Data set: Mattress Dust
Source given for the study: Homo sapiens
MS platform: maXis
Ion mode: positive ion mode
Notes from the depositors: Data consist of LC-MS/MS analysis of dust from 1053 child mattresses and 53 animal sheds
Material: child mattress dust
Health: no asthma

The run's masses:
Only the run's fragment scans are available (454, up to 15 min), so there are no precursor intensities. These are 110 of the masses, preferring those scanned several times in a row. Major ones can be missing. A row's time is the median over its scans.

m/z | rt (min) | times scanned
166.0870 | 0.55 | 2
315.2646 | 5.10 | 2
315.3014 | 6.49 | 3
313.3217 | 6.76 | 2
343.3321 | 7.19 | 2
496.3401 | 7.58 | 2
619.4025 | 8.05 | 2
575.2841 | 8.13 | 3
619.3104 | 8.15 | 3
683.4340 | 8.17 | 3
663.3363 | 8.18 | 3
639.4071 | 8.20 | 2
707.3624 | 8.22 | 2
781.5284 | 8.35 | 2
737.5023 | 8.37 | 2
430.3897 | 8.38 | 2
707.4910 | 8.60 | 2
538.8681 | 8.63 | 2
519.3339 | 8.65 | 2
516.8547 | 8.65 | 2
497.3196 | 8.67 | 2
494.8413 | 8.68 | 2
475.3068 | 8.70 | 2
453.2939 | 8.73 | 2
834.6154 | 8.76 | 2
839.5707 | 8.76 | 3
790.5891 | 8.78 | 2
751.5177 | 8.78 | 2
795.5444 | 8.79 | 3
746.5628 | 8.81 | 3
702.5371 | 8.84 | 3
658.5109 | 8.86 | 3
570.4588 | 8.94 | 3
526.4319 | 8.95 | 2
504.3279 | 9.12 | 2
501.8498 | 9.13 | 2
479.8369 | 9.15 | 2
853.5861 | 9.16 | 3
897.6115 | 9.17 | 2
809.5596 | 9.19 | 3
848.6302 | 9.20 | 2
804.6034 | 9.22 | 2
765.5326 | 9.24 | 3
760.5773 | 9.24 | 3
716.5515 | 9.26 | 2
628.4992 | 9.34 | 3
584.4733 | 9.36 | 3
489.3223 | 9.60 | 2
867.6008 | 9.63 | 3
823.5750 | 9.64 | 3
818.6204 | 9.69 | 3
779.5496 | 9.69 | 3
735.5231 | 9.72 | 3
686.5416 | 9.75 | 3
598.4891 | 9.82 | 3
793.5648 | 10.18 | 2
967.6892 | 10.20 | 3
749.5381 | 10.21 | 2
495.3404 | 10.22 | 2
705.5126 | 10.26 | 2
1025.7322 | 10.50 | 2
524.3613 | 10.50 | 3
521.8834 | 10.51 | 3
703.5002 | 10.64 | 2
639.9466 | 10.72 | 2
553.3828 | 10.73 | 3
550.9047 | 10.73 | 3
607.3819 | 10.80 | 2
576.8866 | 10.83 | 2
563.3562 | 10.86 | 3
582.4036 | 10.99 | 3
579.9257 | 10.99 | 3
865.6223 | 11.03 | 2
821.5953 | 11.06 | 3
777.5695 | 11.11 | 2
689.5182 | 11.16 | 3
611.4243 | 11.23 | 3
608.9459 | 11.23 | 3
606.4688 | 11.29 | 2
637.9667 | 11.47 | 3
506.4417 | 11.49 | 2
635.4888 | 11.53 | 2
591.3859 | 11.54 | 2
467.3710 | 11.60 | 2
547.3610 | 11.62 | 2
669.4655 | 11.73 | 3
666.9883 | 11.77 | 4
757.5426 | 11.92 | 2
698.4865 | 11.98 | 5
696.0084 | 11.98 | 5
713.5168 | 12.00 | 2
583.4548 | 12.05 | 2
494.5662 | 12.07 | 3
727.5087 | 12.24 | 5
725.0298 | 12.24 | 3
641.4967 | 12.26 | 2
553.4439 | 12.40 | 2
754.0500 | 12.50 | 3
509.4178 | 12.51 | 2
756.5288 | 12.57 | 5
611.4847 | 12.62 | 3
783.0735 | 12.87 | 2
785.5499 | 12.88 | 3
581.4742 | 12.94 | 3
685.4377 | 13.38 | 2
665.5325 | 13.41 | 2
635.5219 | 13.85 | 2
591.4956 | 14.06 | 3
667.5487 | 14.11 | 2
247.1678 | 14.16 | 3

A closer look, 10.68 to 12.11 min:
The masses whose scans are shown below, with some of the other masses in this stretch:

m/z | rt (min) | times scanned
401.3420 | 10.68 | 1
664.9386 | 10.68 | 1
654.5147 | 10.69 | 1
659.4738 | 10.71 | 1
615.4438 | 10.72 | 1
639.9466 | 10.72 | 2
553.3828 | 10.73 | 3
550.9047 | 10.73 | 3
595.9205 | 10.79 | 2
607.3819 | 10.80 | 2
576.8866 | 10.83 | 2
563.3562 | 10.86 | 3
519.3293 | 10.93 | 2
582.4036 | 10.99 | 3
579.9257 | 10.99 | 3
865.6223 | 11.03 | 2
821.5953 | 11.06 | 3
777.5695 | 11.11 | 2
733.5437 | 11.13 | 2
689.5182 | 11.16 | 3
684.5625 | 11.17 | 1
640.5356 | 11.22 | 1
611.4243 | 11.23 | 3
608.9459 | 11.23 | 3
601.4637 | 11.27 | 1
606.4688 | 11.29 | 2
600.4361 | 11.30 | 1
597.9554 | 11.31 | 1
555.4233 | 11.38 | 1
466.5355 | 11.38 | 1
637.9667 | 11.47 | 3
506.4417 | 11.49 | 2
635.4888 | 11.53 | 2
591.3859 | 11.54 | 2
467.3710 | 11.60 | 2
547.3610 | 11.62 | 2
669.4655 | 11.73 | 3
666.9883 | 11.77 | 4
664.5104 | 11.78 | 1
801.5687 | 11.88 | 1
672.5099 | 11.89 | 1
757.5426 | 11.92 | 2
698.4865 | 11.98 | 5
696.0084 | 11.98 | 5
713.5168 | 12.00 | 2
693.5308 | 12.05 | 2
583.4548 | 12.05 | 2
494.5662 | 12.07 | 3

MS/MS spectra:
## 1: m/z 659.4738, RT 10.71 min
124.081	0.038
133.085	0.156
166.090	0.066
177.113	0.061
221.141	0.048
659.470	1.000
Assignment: Tentatively CCCCCCCCCCCCCCCCCC(=O)OCCOCCOCCOCCOCCOCCOCCOCCO or a related isomer (C34H68O10, [M+Na]+). This scan alone may not settle the call.

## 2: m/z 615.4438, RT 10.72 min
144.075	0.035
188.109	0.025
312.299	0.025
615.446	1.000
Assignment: Composition C32H64NaO9+; not identified further. This ion alone may not settle the call.

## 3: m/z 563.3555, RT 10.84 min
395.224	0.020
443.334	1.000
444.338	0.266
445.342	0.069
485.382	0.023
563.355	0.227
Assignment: Ion formula probably C30H52NaO8+.
Chance of each structure for C30H52O8 [M+Na]+:
  CCCCCCCCCCCCCOCCOCCOCCOCCOCCOC(=O)c1ccccc1O (in silico): 0.14
  none of these: 0.86

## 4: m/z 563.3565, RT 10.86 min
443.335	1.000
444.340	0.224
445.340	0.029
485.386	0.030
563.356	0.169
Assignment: Ion formula probably C30H52NaO8+.
Chance of each structure for C30H52O8 [M+Na]+:
  CCCCCCCCCCCCCOCCOCCOCCOCCOCCOC(=O)c1ccccc1O (in silico): 0.14
  none of these: 0.86

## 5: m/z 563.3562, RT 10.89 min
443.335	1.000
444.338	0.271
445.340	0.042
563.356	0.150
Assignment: Ion formula probably C30H52NaO8+.
Chance of each structure for C30H52O8 [M+Na]+:
  CCCCCCCCCCCCCOCCOCCOCCOCCOCCOC(=O)c1ccccc1O (in silico): 0.14
  none of these: 0.86

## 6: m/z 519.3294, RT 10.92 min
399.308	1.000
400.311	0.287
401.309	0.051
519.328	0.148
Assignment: C28H48NaO7+; most likely C28H48O7 as [M+Na]+. No structure assigned.
Chance of each structure for C28H48O7 [M+Na]+:
  CCCCCCCCCCCCCOCCOCCOCCOCCOC(=O)c1ccccc1O (in silico): 0.12
  none of these: 0.88

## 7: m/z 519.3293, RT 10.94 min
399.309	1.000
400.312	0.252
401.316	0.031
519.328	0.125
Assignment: C28H48NaO7+; most likely C28H48O7 as [M+Na]+. No structure assigned.
Chance of each structure for C28H48O7 [M+Na]+:
  CCCCCCCCCCCCCOCCOCCOCCOCCOC(=O)c1ccccc1O (in silico): 0.12
  none of these: 0.88

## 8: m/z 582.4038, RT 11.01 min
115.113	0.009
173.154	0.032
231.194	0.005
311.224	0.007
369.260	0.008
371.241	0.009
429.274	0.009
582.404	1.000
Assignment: Ranked ion formulas (unconfirmed): C32H56NO8+, score 0.09. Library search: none.

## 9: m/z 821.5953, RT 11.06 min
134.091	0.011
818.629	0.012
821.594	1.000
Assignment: Ion formula probably C42H86NaO13+. This scan alone may not settle the call.

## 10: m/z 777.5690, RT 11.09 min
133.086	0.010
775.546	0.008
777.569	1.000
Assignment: C40H82NaO12+; most likely C40H82O12 as [M+Na]+. No structure assigned. Likely class: Organooxygen compounds. This ion alone may not settle the call.
Peak assignments:
  133.086 C6H13O3+
  777.569 C40H82NaO12+ precursor

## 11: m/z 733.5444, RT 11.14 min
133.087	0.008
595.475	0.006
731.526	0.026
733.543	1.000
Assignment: Ion formula probably C38H78NaO11+. This scan alone may not settle the call.

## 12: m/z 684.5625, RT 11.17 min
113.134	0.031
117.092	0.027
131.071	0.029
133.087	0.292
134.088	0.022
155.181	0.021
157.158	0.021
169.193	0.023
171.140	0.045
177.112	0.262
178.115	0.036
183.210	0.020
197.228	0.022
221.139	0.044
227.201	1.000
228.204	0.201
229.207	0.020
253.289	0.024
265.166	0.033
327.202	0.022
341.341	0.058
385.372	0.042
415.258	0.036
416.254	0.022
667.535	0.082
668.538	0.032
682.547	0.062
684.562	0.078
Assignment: Tentatively CCCCCCCCCCCCCCCCCCOCCOCCOCCOCCOCCOCCOCCOCCOCCO or a related isomer (C36H74O10, [M+NH4]+). Likely class: Organooxygen compounds.
Peak assignments:
  171.140 C10H19O2+
  227.201 C14H27O2+
  341.341 C22H45O2+
  667.535 C36H75O10+ (loss of NH3)
  684.562 C36H78NO10+ precursor
Chance of each structure for C36H74O10 [M+NH4]+:
  CCCCCCCCCCCCCCCCCCOCCOCCOCCOCCOCCOCCOCCOCCOCCO: 0.31
  none of these: 0.69

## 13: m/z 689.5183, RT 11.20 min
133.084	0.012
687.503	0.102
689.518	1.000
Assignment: Appears at about the same time as scan 12, and the two masses fit one molecule, C36H74O10, as [M+NH4]+ there and [M+Na]+ here. Without that clue: Ion formula probably C38H74O8P+. This scan alone may not settle the call.

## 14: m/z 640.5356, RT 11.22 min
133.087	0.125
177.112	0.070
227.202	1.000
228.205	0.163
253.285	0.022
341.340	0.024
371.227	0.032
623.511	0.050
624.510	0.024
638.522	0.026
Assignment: Tentatively CCCCCCCCCCCCCCCCCCOCCOCCOCCOCCOCCOCCOCCOCCO or a related isomer (C34H70O9, [M+NH4]+). Likely class: Organooxygen compounds.
Peak assignments:
  227.202 C14H27O2+
  623.511 C34H71O9+ (loss of NH3)
Chance of each structure for C34H70O9 [M+NH4]+:
  CCCCCCCCCCCCCCCCCCOCCOCCOCCOCCOCCOCCOCCOCCO: 0.39
  none of these: 0.61

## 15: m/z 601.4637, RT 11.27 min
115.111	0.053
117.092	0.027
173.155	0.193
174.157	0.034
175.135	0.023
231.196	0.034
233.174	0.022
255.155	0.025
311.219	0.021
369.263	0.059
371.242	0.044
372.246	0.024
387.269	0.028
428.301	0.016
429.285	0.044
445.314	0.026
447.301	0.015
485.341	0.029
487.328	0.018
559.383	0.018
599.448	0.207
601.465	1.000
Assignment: C32H66NaO8+; most likely C32H66O8 as [M+Na]+. No structure assigned. This ion alone may not settle the call.
Peak assignments:
  115.111 C7H15O+
  117.092 C6H13O2+
  173.155 C10H21O2+
  175.135 C9H19O3+
  231.196 C13H27O3+
  233.174 C12H25O4+
  255.155 C12H24NaO4+
  369.263 C19H38NaO5+
  371.242 C18H36NaO6+
  387.269 C19H40NaO6+
  429.285 C21H42NaO7+
  445.314 C22H46NaO7+
  485.341 C25H50NaO7+
  487.328 C24H48NaO8+
  601.465 C32H66NaO8+ precursor

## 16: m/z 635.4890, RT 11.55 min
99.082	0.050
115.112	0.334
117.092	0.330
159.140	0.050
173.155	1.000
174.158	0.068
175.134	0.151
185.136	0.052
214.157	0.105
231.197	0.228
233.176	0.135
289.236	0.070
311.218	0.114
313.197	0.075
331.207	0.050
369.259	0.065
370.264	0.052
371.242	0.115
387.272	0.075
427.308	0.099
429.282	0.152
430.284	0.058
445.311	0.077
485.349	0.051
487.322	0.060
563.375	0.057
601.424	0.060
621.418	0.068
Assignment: Ranked ion formulas (unconfirmed): C38H67O7+, score 0.44. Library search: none.

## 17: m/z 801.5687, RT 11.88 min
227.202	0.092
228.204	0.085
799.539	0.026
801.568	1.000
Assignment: Ion formula probably C42H82NaO12+. This ion alone may not settle the call.

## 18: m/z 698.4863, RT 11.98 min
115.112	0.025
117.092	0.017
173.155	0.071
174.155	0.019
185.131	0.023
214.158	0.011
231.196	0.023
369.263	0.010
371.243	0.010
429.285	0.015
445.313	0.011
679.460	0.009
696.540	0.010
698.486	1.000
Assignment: Ranked ion formulas (unconfirmed): C38H68NO10+, score 0.13. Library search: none.

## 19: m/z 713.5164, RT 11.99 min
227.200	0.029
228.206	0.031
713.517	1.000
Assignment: C38H74NaO10+; most likely C38H74O10 as [M+Na]+. No structure assigned. This ion alone may not settle the call.
Peak assignments:
  227.200 C14H27O2+
  713.517 C38H74NaO10+ precursor

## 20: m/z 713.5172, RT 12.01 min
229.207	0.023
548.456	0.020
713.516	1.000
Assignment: Ion formula probably C38H74NaO10+. This ion alone may not settle the call.

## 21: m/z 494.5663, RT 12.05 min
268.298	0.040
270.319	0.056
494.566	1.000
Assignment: Composition C34H72N+; not identified further. This scan alone may not settle the call.

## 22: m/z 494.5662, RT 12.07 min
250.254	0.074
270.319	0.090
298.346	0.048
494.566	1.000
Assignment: Ion formula probably C34H72N+.

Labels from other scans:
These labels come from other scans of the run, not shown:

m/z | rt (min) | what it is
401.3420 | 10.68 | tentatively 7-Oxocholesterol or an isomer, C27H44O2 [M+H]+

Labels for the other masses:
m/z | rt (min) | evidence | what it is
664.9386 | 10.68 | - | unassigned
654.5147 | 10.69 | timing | probably [M+NH4]+ of the molecule that gives 659.4738 (C34H68O10), usually a lab contaminant
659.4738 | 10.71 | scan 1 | tentatively CCCCCCCCCCCCCCCCCC(=O)OCCOCCOCCOCCOCCOCCOCCOCCO or an isomer, C34H68O10 [M+Na]+, usually a lab contaminant
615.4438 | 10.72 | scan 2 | probably C32H64NaO9+
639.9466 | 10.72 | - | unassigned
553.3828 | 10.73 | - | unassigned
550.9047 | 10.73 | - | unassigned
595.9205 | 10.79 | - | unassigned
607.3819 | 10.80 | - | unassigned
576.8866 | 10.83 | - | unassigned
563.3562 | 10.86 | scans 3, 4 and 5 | tentatively C30H52NaO8+
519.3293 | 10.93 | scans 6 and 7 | probably C28H48O7 [M+Na]+
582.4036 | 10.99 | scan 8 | unassigned
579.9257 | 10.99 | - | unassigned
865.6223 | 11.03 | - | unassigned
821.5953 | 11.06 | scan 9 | tentatively C42H86NaO13+
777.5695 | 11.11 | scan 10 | probably C40H82O12 [M+Na]+
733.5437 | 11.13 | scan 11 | tentatively C38H78NaO11+
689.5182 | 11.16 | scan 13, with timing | tentatively C38H74O8P+, though it may just be [M+Na]+ of the molecule that gives 684.5625 (C36H74O10), usually a lab contaminant
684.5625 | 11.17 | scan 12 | tentatively CCCCCCCCCCCCCCCCCCOCCOCCOCCOCCOCCOCCOCCOCCOCCO or an isomer, C36H74O10 [M+NH4]+, usually a lab contaminant
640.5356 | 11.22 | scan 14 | tentatively CCCCCCCCCCCCCCCCCCOCCOCCOCCOCCOCCOCCOCCOCCO or an isomer, C34H70O9 [M+NH4]+, usually a lab contaminant
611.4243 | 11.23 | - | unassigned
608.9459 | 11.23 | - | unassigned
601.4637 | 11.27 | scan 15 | probably C32H66O8 [M+Na]+
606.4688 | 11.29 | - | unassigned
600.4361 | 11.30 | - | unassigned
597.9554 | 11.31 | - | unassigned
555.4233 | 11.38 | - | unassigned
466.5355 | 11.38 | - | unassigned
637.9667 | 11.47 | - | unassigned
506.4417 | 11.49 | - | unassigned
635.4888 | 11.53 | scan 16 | unassigned
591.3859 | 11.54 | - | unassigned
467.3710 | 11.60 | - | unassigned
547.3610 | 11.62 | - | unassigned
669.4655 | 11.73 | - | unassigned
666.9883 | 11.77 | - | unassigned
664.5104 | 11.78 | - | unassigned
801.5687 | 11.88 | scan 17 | tentatively C42H82NaO12+
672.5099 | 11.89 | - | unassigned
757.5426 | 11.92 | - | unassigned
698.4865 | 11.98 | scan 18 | unassigned
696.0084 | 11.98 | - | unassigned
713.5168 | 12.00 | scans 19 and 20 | probably C38H74O10 [M+Na]+
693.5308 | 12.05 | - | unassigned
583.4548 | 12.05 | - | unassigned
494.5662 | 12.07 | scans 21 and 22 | probably C34H72N+

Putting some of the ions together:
- At 10.71 min, 2 masses probably come from one molecule, tentatively CCCCCCCCCCCCCCCCCC(=O)OCCOCCOCCOCCOCCOCCOCCOCCO or an isomer (C34H68O10), usually a lab contaminant: 659.4738 [M+Na]+ and 654.5147 [M+NH4]+.